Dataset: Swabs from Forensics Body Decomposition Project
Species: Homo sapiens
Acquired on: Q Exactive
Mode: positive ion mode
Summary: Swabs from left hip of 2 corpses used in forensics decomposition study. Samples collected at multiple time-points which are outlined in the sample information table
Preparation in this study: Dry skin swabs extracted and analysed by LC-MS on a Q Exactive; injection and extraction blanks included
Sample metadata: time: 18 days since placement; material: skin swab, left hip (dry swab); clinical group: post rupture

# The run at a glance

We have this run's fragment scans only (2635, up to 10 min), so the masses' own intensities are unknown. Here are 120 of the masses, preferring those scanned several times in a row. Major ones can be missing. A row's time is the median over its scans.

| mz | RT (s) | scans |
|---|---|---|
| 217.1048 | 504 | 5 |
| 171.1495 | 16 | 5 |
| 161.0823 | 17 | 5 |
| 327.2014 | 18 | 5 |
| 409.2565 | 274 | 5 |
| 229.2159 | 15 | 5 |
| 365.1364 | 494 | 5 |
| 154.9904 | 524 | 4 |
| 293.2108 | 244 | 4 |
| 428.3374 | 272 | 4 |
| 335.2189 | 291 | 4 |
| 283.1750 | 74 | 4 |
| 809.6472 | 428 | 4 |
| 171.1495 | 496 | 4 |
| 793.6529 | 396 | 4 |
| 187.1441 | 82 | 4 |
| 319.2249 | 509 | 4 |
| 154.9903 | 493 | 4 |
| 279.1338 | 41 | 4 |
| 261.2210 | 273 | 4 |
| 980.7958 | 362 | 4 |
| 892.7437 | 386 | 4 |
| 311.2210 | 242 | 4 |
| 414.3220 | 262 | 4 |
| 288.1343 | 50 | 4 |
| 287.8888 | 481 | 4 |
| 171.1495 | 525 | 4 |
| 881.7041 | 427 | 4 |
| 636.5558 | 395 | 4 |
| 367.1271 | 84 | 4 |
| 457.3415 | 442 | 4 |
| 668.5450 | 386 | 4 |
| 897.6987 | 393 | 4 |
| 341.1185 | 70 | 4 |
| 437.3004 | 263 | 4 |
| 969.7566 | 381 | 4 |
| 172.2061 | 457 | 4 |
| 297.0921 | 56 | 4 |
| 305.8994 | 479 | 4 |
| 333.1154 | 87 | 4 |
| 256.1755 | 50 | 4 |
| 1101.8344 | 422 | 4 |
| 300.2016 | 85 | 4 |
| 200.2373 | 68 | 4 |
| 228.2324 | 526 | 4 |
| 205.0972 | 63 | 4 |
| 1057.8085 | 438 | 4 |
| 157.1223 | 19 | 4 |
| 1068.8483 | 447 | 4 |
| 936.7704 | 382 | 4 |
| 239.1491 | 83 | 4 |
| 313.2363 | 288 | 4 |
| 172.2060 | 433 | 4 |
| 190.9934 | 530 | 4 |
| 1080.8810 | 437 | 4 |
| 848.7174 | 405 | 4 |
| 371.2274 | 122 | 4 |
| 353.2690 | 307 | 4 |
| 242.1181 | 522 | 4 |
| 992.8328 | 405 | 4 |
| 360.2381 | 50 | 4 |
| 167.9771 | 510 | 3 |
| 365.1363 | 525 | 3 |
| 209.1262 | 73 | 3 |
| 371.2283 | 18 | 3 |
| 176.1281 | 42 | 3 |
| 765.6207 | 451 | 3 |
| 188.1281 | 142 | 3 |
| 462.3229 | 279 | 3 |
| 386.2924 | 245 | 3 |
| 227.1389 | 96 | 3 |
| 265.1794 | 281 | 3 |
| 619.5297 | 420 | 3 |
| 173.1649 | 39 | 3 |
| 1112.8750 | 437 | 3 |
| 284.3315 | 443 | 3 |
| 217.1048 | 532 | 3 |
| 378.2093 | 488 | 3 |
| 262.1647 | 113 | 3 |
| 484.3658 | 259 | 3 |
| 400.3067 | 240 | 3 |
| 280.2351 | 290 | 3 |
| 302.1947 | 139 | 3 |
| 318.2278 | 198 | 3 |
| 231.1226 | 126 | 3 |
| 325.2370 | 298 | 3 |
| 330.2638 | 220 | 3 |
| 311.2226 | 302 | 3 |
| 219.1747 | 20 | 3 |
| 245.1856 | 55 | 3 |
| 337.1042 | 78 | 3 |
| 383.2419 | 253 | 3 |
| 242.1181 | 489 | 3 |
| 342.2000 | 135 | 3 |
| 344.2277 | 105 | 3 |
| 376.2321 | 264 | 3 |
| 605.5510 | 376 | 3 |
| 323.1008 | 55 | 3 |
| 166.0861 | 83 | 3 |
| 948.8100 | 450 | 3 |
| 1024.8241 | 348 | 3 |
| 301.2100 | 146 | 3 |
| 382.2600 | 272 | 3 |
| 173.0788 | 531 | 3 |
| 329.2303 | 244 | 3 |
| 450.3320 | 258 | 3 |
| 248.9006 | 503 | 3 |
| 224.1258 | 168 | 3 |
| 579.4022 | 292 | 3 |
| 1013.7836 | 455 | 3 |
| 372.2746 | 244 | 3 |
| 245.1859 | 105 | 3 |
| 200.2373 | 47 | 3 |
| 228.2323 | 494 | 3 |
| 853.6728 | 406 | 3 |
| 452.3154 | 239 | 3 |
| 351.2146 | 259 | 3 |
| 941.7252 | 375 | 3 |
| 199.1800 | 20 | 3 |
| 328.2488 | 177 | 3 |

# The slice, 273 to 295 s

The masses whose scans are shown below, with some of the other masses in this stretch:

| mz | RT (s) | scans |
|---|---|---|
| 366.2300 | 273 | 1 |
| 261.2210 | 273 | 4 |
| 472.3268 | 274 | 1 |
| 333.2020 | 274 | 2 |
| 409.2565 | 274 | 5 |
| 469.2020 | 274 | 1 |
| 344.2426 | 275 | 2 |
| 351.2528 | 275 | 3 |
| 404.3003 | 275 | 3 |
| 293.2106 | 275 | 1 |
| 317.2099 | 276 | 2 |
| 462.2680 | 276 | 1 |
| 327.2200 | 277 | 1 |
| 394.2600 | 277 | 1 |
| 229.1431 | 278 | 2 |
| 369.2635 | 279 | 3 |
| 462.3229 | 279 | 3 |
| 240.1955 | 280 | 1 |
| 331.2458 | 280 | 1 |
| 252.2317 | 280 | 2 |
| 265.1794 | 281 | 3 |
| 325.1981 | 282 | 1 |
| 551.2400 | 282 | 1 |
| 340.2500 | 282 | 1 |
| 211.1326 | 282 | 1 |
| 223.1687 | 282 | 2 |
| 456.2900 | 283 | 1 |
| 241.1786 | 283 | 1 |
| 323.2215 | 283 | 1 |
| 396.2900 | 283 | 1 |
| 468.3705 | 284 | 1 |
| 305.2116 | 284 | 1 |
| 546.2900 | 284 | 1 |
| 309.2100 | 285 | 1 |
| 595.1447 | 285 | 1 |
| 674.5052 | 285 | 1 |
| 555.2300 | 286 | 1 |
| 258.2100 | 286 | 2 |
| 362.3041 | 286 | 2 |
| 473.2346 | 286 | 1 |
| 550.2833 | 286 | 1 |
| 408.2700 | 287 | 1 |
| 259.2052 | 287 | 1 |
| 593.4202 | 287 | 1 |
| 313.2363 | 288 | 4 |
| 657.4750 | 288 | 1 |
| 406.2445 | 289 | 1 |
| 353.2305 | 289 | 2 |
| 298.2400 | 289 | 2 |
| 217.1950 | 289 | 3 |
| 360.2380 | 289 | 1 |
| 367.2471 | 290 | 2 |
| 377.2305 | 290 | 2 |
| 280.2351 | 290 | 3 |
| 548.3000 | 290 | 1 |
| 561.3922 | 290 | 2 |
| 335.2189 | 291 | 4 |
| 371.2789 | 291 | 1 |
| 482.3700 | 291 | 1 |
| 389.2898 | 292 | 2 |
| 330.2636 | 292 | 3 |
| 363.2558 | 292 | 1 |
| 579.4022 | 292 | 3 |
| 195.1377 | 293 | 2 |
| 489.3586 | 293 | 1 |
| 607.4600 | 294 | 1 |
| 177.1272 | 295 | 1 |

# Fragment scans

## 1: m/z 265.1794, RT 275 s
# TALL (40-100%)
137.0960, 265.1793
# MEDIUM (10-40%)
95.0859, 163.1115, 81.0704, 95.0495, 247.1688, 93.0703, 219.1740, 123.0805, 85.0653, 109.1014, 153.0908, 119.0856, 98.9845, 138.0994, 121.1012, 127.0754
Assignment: Composition C16H25O3+; not identified further.
Fragment ions:
  m/z 81.0704 C6H9+
  m/z 85.0653 C5H9O+
  m/z 93.0703 C7H9+
  m/z 95.0495 C6H7O+
  m/z 95.0859 C7H11+
  m/z 109.1014 C8H13+
  m/z 119.0856 C9H11+
  m/z 123.0805 C8H11O+
  m/z 127.0754 C7H11O2+
  m/z 137.0960 C9H13O+
  m/z 153.0908 C9H13O2+
  m/z 163.1115 C11H15O+
  m/z 219.1740 C15H23O+ loss of CH2O2
  m/z 247.1688 C16H23O2+ loss of H2O
  m/z 265.1793 precursor

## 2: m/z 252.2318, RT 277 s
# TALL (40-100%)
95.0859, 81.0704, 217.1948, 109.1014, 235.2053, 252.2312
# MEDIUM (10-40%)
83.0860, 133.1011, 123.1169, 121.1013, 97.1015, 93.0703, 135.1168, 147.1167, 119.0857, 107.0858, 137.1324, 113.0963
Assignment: A weak lead: FA 16:2 amide, C16H29NO, [M+H]+.
Fragment ions:
  m/z 81.0704 C6H9+
  m/z 83.0860 C6H11+
  m/z 93.0703 C7H9+
  m/z 95.0859 C7H11+
  m/z 97.1015 C7H13+
  m/z 107.0858 C8H11+
  m/z 109.1014 C8H13+
  m/z 113.0963 C7H13O+
  m/z 119.0857 C9H11+
  m/z 123.1169 C9H15+
  m/z 133.1011 C10H13+
  m/z 135.1168 C10H15+
  m/z 137.1324 C10H17+
  m/z 217.1948 C16H25+ loss of H2O + NH3
  m/z 235.2053 C16H27O+ loss of NH3
  m/z 252.2312 precursor

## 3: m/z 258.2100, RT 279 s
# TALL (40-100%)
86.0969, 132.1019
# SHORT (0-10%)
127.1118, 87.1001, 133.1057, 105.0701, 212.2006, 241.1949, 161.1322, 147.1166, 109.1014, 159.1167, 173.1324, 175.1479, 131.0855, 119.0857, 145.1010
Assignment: Unknown.

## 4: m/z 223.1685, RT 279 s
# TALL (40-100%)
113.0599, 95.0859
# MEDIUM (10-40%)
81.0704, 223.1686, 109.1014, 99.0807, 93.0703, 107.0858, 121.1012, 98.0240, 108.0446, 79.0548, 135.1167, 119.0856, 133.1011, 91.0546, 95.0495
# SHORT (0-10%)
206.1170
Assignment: Composition C14H23O2+; not identified further.
Fragment ions:
  m/z 79.0548 C6H7+
  m/z 81.0704 C6H9+
  m/z 91.0546 C7H7+
  m/z 93.0703 C7H9+
  m/z 95.0495 C6H7O+
  m/z 95.0859 C7H11+
  m/z 99.0807 C6H11O+
  m/z 107.0858 C8H11+
  m/z 109.1014 C8H13+
  m/z 113.0599 C6H9O2+
  m/z 119.0856 C9H11+
  m/z 133.1011 C10H13+ loss of C4H10O2
  m/z 135.1167 C10H15+ loss of C4H8O2
  m/z 223.1686 precursor

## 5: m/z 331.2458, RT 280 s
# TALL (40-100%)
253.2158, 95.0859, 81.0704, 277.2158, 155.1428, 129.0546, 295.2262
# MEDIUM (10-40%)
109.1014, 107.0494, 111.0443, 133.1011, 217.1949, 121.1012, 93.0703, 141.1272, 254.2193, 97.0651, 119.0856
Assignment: Ion C18H35O5+, likely [M+H]+ of C18H34O5; structure open.
Fragment ions:
  m/z 81.0704 C6H9+
  m/z 93.0703 C7H9+
  m/z 95.0859 C7H11+
  m/z 97.0651 C6H9O+
  m/z 107.0494 C7H7O+
  m/z 109.1014 C8H13+
  m/z 111.0443 C6H7O2+
  m/z 119.0856 C9H11+
  m/z 129.0546 C6H9O3+
  m/z 133.1011 C10H13+
  m/z 141.1272 C9H17O+
  m/z 155.1428 C10H19O+
  m/z 217.1949 C16H25+
  m/z 253.2158 C16H29O2+ loss of C2H6O3
  m/z 277.2158 C18H29O2+ loss of 3 H2O
  m/z 295.2262 C18H31O3+ loss of 2 H2O

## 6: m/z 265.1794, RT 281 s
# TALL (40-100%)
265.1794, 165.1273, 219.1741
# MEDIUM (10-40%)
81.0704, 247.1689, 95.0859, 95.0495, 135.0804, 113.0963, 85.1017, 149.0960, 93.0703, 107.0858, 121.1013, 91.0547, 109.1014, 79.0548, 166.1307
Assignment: Composition C16H25O3+; not identified further.
Fragment ions:
  m/z 79.0548 C6H7+
  m/z 81.0704 C6H9+
  m/z 85.1017 C6H13+
  m/z 91.0547 C7H7+
  m/z 93.0703 C7H9+
  m/z 95.0495 C6H7O+
  m/z 95.0859 C7H11+
  m/z 107.0858 C8H11+
  m/z 109.1014 C8H13+
  m/z 113.0963 C7H13O+
  m/z 135.0804 C9H11O+
  m/z 149.0960 C10H13O+
  m/z 165.1273 C11H17O+
  m/z 219.1741 C15H23O+ loss of CH2O2
  m/z 247.1689 C16H23O2+ loss of H2O
  m/z 265.1794 precursor

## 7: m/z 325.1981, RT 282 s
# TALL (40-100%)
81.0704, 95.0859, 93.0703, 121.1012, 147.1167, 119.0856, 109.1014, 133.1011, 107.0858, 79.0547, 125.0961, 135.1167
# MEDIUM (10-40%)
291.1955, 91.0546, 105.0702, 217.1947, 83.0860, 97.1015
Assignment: Small ions: 147.1167 C11H15+, 135.1167 C10H15+, 133.1011 C10H13+, 125.0961 C8H13O+, 119.0856 C9H11+, 109.1014 C8H13+, 107.0858 C8H11+, 105.0702 C8H9+, 97.1015 C7H13+, 95.0859 C7H11+, 93.0703 C7H9+, 91.0546 C7H7+, 83.0860 C6H11+, 81.0704 C6H9+, 79.0547 C6H7+.

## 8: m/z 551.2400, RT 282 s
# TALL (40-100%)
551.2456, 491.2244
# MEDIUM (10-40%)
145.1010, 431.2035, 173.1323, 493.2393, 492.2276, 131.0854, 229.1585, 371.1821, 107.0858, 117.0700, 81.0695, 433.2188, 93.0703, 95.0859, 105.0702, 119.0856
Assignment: Small ions: 173.1323 C13H17+, 145.1010 C11H13+, 131.0854 C10H11+, 119.0856 C9H11+, 117.0700 C9H9+, 107.0858 C8H11+, 105.0702 C8H9+, 95.0859 C7H11+, 93.0703 C7H9+, 81.0695 C6H9+.

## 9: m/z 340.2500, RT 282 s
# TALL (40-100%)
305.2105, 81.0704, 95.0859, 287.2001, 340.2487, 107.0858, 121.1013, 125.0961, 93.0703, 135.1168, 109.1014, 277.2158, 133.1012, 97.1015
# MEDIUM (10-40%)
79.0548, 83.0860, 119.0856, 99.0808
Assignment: Ion C19H34NO4+, likely [M+NH4]+ of C19H30O4; structure open.
Fragment ions:
  m/z 79.0548 C6H7+
  m/z 81.0704 C6H9+
  m/z 83.0860 C6H11+
  m/z 93.0703 C7H9+
  m/z 95.0859 C7H11+
  m/z 97.1015 C7H13+
  m/z 99.0808 C6H11O+
  m/z 107.0858 C8H11+
  m/z 109.1014 C8H13+
  m/z 119.0856 C9H11+
  m/z 125.0961 C8H13O+
  m/z 133.1012 C10H13+
  m/z 135.1168 C10H15+
  m/z 277.2158 C18H29O2+ loss of CH5NO2
  m/z 287.2001 C19H27O2+ loss of 2 H2O + NH3
  m/z 305.2105 C19H29O3+ loss of H2O + NH3
  m/z 340.2487 precursor

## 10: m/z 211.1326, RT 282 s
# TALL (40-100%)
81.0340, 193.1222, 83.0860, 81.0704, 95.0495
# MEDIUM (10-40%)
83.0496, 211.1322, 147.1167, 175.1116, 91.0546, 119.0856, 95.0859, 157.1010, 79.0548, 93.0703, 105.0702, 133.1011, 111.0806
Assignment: Losses from the precursor: H2O to 193.1222, 2 H2O to 175.1116, 3 H2O to 157.1010, CH2O2 + H2O to 147.1167. Small ions: 147.1167 C11H15+, 133.1011 C10H13+, 119.0856 C9H11+, 111.0806 C7H11O+, 105.0702 C8H9+, 95.0859 C7H11+, 95.0495 C6H7O+, 93.0703 C7H9+, 91.0546 C7H7+, 83.0860 C6H11+, 83.0496 C5H7O+, 81.0704 C6H9+, 81.0340 C5H5O+, 79.0548 C6H7+.

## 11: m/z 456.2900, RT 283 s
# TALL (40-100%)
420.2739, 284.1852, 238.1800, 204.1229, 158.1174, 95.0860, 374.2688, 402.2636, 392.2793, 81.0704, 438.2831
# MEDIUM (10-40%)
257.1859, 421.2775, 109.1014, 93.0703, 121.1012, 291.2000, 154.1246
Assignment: Small ions: 109.1014 C8H13+, 95.0860 C7H11+, 93.0703 C7H9+, 81.0704 C6H9+.

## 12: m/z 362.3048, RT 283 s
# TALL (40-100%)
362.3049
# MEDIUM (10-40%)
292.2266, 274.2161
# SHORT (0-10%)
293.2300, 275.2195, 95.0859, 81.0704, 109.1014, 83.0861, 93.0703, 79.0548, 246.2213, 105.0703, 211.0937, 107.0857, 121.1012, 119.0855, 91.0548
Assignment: Ion formula probably C23H40NO2+.
Fragment ions:
  m/z 81.0704 C6H9+
  m/z 83.0861 C6H11+
  m/z 93.0703 C7H9+
  m/z 95.0859 C7H11+
  m/z 109.1014 C8H13+
  m/z 274.2161 C18H28NO+ loss of C5H12O
  m/z 292.2266 C18H30NO2+ loss of C5H10
  m/z 362.3049 precursor

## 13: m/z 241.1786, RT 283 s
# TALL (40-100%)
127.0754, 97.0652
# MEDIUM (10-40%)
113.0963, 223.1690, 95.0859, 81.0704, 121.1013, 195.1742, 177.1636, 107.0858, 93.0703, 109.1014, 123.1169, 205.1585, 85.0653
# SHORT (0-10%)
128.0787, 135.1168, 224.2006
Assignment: Composition C14H25O3+; not identified further.
Fragment ions:
  m/z 81.0704 C6H9+
  m/z 85.0653 C5H9O+
  m/z 93.0703 C7H9+
  m/z 95.0859 C7H11+
  m/z 97.0652 C6H9O+
  m/z 107.0858 C8H11+
  m/z 109.1014 C8H13+
  m/z 113.0963 C7H13O+
  m/z 123.1169 C9H15+
  m/z 127.0754 C7H11O2+
  m/z 135.1168 C10H15+
  m/z 177.1636 C13H21+ loss of CH2O2 + H2O
  m/z 195.1742 C13H23O+ loss of CH2O2
  m/z 205.1585 C14H21O+ loss of 2 H2O
  m/z 223.1690 C14H23O2+ loss of H2O

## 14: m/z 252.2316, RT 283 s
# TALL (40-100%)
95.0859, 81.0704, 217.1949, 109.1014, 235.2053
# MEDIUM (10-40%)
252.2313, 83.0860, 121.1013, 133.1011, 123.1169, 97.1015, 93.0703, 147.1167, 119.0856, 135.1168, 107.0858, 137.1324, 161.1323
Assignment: A weak lead: FA 16:2 amide, C16H29NO, [M+H]+.
Fragment ions:
  m/z 81.0704 C6H9+
  m/z 83.0860 C6H11+
  m/z 93.0703 C7H9+
  m/z 95.0859 C7H11+
  m/z 97.1015 C7H13+
  m/z 107.0858 C8H11+
  m/z 109.1014 C8H13+
  m/z 119.0856 C9H11+
  m/z 123.1169 C9H15+
  m/z 133.1011 C10H13+
  m/z 135.1168 C10H15+
  m/z 137.1324 C10H17+
  m/z 217.1949 C16H25+ loss of H2O + NH3
  m/z 235.2053 C16H27O+ loss of NH3
  m/z 252.2313 precursor

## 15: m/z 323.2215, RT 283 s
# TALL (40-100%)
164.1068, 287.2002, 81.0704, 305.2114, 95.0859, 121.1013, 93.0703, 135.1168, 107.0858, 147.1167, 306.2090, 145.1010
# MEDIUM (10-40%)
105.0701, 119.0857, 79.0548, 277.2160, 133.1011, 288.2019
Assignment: Composition C19H31O4+; not identified further.
Fragment ions:
  m/z 79.0548 C6H7+
  m/z 81.0704 C6H9+
  m/z 93.0703 C7H9+
  m/z 95.0859 C7H11+
  m/z 105.0701 C8H9+
  m/z 107.0858 C8H11+
  m/z 119.0857 C9H11+
  m/z 133.1011 C10H13+
  m/z 135.1168 C10H15+
  m/z 145.1010 C11H13+
  m/z 147.1167 C11H15+
  m/z 277.2160 C18H29O2+ loss of CH2O2
  m/z 287.2002 C19H27O2+ loss of 2 H2O
  m/z 305.2114 C19H29O3+ loss of H2O

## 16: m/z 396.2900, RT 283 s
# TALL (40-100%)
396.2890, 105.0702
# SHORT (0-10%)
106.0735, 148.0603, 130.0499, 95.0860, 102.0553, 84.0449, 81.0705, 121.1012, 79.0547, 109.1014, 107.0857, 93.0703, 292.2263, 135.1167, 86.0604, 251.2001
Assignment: Formula candidates: C26H38NO2+ 0.75. Under C26H38NO2+: assigned product ions: 109.1014 C8H13+, 107.0857 C8H11+, 105.0702 C8H9+, 102.0553 C4H8NO2+, 95.0860 C7H11+, 93.0703 C7H9+, 84.0449 C4H6NO+, 81.0705 C6H9+, 79.0547 C6H7+.

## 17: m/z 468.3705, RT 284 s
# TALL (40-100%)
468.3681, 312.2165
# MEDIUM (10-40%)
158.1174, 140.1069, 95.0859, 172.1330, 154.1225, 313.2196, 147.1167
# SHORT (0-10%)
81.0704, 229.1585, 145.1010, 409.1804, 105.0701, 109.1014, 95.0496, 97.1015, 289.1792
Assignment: Small ions: 147.1167 C11H15+, 145.1010 C11H13+, 109.1014 C8H13+, 105.0701 C8H9+, 97.1015 C7H13+, 95.0859 C7H11+, 95.0496 C6H7O+, 81.0704 C6H9+.

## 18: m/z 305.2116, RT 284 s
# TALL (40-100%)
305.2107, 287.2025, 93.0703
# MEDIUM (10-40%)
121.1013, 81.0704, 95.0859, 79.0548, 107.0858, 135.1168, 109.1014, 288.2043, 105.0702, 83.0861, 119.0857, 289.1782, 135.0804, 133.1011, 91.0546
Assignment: Ion formula probably C19H29O3+. This ion alone may not settle the call.
Fragment ions:
  m/z 79.0548 C6H7+
  m/z 81.0704 C6H9+
  m/z 83.0861 C6H11+
  m/z 91.0546 C7H7+
  m/z 93.0703 C7H9+
  m/z 95.0859 C7H11+
  m/z 105.0702 C8H9+
  m/z 107.0858 C8H11+
  m/z 109.1014 C8H13+
  m/z 119.0857 C9H11+
  m/z 133.1011 C10H13+
  m/z 135.0804 C9H11O+
  m/z 135.1168 C10H15+
  m/z 305.2107 precursor

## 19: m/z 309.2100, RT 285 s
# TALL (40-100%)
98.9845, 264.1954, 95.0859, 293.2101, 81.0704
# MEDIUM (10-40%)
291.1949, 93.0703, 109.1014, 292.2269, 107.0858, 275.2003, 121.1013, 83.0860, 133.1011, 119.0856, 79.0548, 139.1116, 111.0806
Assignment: Small ions: 133.1011 C10H13+, 119.0856 C9H11+, 109.1014 C8H13+, 107.0858 C8H11+, 95.0859 C7H11+, 93.0703 C7H9+, 83.0860 C6H11+, 81.0704 C6H9+, 79.0548 C6H7+.

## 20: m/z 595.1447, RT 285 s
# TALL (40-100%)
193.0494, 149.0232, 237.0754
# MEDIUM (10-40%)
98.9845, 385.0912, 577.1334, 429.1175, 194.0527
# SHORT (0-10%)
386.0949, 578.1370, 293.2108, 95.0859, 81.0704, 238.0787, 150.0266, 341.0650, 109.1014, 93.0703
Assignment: [M+H]+ of C30H26O13; best candidate, uncertain: O=C(O)c1ccc(C(=O)OCCOC(=O)c2ccc(C(=O)OCCOC(=O)c3ccc(C(=O)OCCO)cc3)cc2)cc1.
Fragment ions:
  m/z 81.0704 C6H9+
  m/z 93.0703 C7H9+
  m/z 95.0859 C7H11+
  m/z 109.1014 C8H13+
  m/z 149.0232 C8H5O3+
  m/z 193.0494 C10H9O4+
  m/z 237.0754 C12H13O5+
  m/z 341.0650 C18H13O7+
  m/z 385.0912 C20H17O8+
  m/z 429.1175 C22H21O9+
  m/z 577.1334 C30H25O12+ loss of H2O
Chance of each structure for C30H26O13 [M+H]+:
  O=C(O)c1ccc(C(=O)OCCOC(=O)c2ccc(C(=O)OCCOC(=O)c3ccc(C(=O)OCCO)cc3)cc2)cc1 (0.58)
  not listed (0.42)

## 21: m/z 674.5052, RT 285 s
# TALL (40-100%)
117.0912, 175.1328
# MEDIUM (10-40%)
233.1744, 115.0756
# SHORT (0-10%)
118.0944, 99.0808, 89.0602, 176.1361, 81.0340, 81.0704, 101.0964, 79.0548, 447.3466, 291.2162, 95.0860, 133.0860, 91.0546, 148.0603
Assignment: [M+NH4]+ of C33H68O12; best candidate, uncertain: PPG (11), CC(O)COC(C)COC(C)COC(C)COC(C)COC(C)COC(C)COC(C)COC(C)COC(C)COC(C)CO.
Fragment ions:
  m/z 81.0340 C5H5O+
  m/z 81.0704 C6H9+
  m/z 89.0602 C4H9O2+
  m/z 99.0808 C6H11O+
  m/z 115.0756 C6H11O2+
  m/z 117.0912 C6H13O2+
  m/z 175.1328 C9H19O3+
  m/z 233.1744 C12H25O4+
Chance of each structure for C33H68O12 [M+NH4]+:
  PPG (11), CC(O)COC(C)COC(C)COC(C)COC(C)COC(C)COC(C)COC(C)COC(C)COC(C)COC(C)CO (0.69)
  not listed (0.31)

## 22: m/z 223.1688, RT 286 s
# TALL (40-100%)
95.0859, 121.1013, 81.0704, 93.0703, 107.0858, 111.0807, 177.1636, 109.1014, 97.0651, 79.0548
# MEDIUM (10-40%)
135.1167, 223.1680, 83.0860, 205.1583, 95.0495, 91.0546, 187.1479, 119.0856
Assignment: Composition C14H23O2+; not identified further.
Fragment ions:
  m/z 79.0548 C6H7+
  m/z 81.0704 C6H9+
  m/z 83.0860 C6H11+
  m/z 91.0546 C7H7+
  m/z 93.0703 C7H9+
  m/z 95.0495 C6H7O+
  m/z 95.0859 C7H11+
  m/z 97.0651 C6H9O+
  m/z 107.0858 C8H11+
  m/z 109.1014 C8H13+
  m/z 111.0807 C7H11O+
  m/z 119.0856 C9H11+
  m/z 135.1167 C10H15+ loss of C4H8O2
  m/z 177.1636 C13H21+ loss of CH2O2
  m/z 187.1479 C14H19+ loss of 2 H2O
  m/z 205.1583 C14H21O+ loss of H2O
  m/z 223.1680 precursor

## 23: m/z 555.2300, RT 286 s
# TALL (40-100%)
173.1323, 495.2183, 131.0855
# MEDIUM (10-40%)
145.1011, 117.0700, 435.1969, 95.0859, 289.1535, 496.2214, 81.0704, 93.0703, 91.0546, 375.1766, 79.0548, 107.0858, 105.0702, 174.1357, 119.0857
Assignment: Small ions: 173.1323 C13H17+, 145.1011 C11H13+, 131.0855 C10H11+, 119.0857 C9H11+, 117.0700 C9H9+, 107.0858 C8H11+, 105.0702 C8H9+, 95.0859 C7H11+, 93.0703 C7H9+, 91.0546 C7H7+, 81.0704 C6H9+, 79.0548 C6H7+.

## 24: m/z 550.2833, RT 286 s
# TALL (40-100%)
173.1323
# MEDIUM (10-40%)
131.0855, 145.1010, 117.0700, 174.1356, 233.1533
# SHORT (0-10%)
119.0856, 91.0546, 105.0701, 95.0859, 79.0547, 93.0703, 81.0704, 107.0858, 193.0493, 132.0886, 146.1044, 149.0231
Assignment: Ion C25H44NO12+, likely [M+NH4]+ of C25H40O12; structure open. This scan alone may not settle the call.
Fragment ions:
  m/z 79.0547 C6H7+
  m/z 81.0704 C6H9+
  m/z 91.0546 C7H7+
  m/z 93.0703 C7H9+
  m/z 95.0859 C7H11+
  m/z 105.0701 C8H9+
  m/z 107.0858 C8H11+
  m/z 117.0700 C9H9+
  m/z 119.0856 C9H11+
  m/z 131.0855 C10H11+
  m/z 145.1010 C11H13+
  m/z 173.1323 C13H17+
  m/z 233.1533 C15H21O2+

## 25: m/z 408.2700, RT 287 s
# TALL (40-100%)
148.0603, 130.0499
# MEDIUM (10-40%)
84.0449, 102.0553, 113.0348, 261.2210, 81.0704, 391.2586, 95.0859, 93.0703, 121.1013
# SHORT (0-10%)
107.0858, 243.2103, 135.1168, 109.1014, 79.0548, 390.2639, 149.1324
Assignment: Small ions: 149.1324 C11H17+, 135.1168 C10H15+, 130.0499 C5H8NO3+, 113.0348 C4H5N2O2+, 109.1014 C8H13+, 107.0858 C8H11+, 102.0553 C4H8NO2+, 95.0859 C7H11+, 93.0703 C7H9+, 84.0449 C4H6NO+, 81.0704 C6H9+, 79.0548 C6H7+.

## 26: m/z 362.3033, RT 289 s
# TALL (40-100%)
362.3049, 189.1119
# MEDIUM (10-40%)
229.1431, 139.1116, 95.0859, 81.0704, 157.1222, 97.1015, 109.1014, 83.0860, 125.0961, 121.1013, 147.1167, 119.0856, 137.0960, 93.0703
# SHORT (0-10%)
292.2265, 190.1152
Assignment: Ion formula probably C23H40NO2+. This scan alone may not settle the call.
Fragment ions:
  m/z 81.0704 C6H9+
  m/z 83.0860 C6H11+
  m/z 93.0703 C7H9+
  m/z 95.0859 C7H11+
  m/z 97.1015 C7H13+
  m/z 109.1014 C8H13+
  m/z 119.0856 C9H11+
  m/z 125.0961 C8H13O+
  m/z 137.0960 C9H13O+
  m/z 139.1116 C9H15O+
  m/z 147.1167 C11H15+
  m/z 157.1222 C9H17O2+
  m/z 292.2265 C18H30NO2+ loss of C5H10
  m/z 362.3049 precursor

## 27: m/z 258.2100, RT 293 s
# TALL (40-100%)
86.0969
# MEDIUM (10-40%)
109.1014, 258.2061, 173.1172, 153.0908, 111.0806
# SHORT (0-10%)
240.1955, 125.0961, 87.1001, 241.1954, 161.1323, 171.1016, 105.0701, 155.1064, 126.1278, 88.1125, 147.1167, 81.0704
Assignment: Unassigned.

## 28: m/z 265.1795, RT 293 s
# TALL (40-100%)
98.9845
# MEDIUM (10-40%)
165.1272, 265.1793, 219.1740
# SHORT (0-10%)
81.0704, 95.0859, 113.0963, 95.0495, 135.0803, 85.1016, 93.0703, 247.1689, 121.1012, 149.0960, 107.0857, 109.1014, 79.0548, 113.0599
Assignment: Composition C16H25O3+; not identified further. Some main peaks are unassigned, so the spectrum may be mixed.

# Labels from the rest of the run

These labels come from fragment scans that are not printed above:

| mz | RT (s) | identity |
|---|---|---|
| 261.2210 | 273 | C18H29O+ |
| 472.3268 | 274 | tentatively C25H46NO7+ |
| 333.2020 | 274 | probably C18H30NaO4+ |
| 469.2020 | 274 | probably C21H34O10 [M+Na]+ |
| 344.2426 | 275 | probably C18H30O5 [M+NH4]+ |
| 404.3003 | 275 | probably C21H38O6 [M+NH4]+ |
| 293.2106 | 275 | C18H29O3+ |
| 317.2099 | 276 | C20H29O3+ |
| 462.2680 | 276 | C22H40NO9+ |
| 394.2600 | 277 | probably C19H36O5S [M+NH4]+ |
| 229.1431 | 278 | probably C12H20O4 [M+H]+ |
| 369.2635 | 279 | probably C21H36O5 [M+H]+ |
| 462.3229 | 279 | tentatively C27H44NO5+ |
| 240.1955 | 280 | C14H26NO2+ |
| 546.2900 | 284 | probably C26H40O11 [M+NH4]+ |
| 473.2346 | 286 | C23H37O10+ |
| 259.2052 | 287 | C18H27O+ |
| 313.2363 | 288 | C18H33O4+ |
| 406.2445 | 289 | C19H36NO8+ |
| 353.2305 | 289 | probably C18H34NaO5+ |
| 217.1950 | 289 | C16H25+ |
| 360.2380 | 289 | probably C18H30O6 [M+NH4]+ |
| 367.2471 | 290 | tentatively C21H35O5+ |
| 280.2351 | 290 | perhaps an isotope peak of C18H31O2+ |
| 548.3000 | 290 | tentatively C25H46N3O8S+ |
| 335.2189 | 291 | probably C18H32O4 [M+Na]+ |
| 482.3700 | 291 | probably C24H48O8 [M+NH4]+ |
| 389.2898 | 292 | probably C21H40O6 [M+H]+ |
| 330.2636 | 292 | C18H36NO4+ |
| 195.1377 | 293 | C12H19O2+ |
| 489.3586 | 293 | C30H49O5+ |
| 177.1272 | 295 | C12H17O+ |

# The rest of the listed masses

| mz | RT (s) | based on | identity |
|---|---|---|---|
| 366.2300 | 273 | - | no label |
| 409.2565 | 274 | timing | probably [M+Na]+ of the molecule that gives 404.3003 (C21H38O6) |
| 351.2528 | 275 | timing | probably [M+H-H2O]+ of the molecule that gives 369.2635 (C21H36O5) |
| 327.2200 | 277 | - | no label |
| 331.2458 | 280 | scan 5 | probably C18H34O5 [M+H]+ |
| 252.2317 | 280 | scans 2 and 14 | tentatively FA 16:2 amide, C16H29NO [M+H]+ |
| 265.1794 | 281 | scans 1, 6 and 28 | C16H25O3+ |
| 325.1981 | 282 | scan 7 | no label |
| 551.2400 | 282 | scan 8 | no label |
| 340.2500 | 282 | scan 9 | probably C19H30O4 [M+NH4]+ |
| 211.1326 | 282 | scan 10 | no label |
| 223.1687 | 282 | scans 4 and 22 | C14H23O2+ |
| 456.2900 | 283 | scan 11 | no label |
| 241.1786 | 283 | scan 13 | C14H25O3+ |
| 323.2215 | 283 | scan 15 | C19H31O4+ |
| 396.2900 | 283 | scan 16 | no label |
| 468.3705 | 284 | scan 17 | no label |
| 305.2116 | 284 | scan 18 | tentatively C19H29O3+ |
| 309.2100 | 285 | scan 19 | no label |
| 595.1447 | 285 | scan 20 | tentatively O=C(O)c1ccc(C(=O)OCCOC(=O)c2ccc(C(=O)OCCOC(=O)c3ccc(C(=O)OCCO)cc3)cc2)cc1, C30H26O13 [M+H]+, usually a lab contaminant |
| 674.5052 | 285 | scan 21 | tentatively PPG (11), C33H68O12 [M+NH4]+, usually a lab contaminant |
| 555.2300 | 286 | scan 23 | no label |
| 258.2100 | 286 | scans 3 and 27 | no label |
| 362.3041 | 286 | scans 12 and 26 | tentatively C23H40NO2+ |
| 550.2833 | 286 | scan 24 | probably C25H40O12 [M+NH4]+ |
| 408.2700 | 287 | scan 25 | no label |
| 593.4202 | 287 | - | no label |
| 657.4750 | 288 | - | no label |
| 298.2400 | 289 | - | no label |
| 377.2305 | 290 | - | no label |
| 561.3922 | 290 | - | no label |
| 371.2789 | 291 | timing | probably [M+H-H2O]+ of the molecule that gives 389.2898 (C21H40O6) |
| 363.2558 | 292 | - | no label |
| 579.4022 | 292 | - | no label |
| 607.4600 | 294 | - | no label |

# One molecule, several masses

- At 275 s, 2 masses probably come from one molecule, C21H38O6: 404.3003 [M+NH4]+ and 409.2565 [M+Na]+.
- At 279 s, 2 masses probably come from one molecule, C21H36O5: 369.2635 [M+H]+ and 351.2528 [M+H-H2O]+.
- At 292 s, 2 masses probably come from one molecule, C21H40O6: 389.2898 [M+H]+ and 371.2789 [M+H-H2O]+.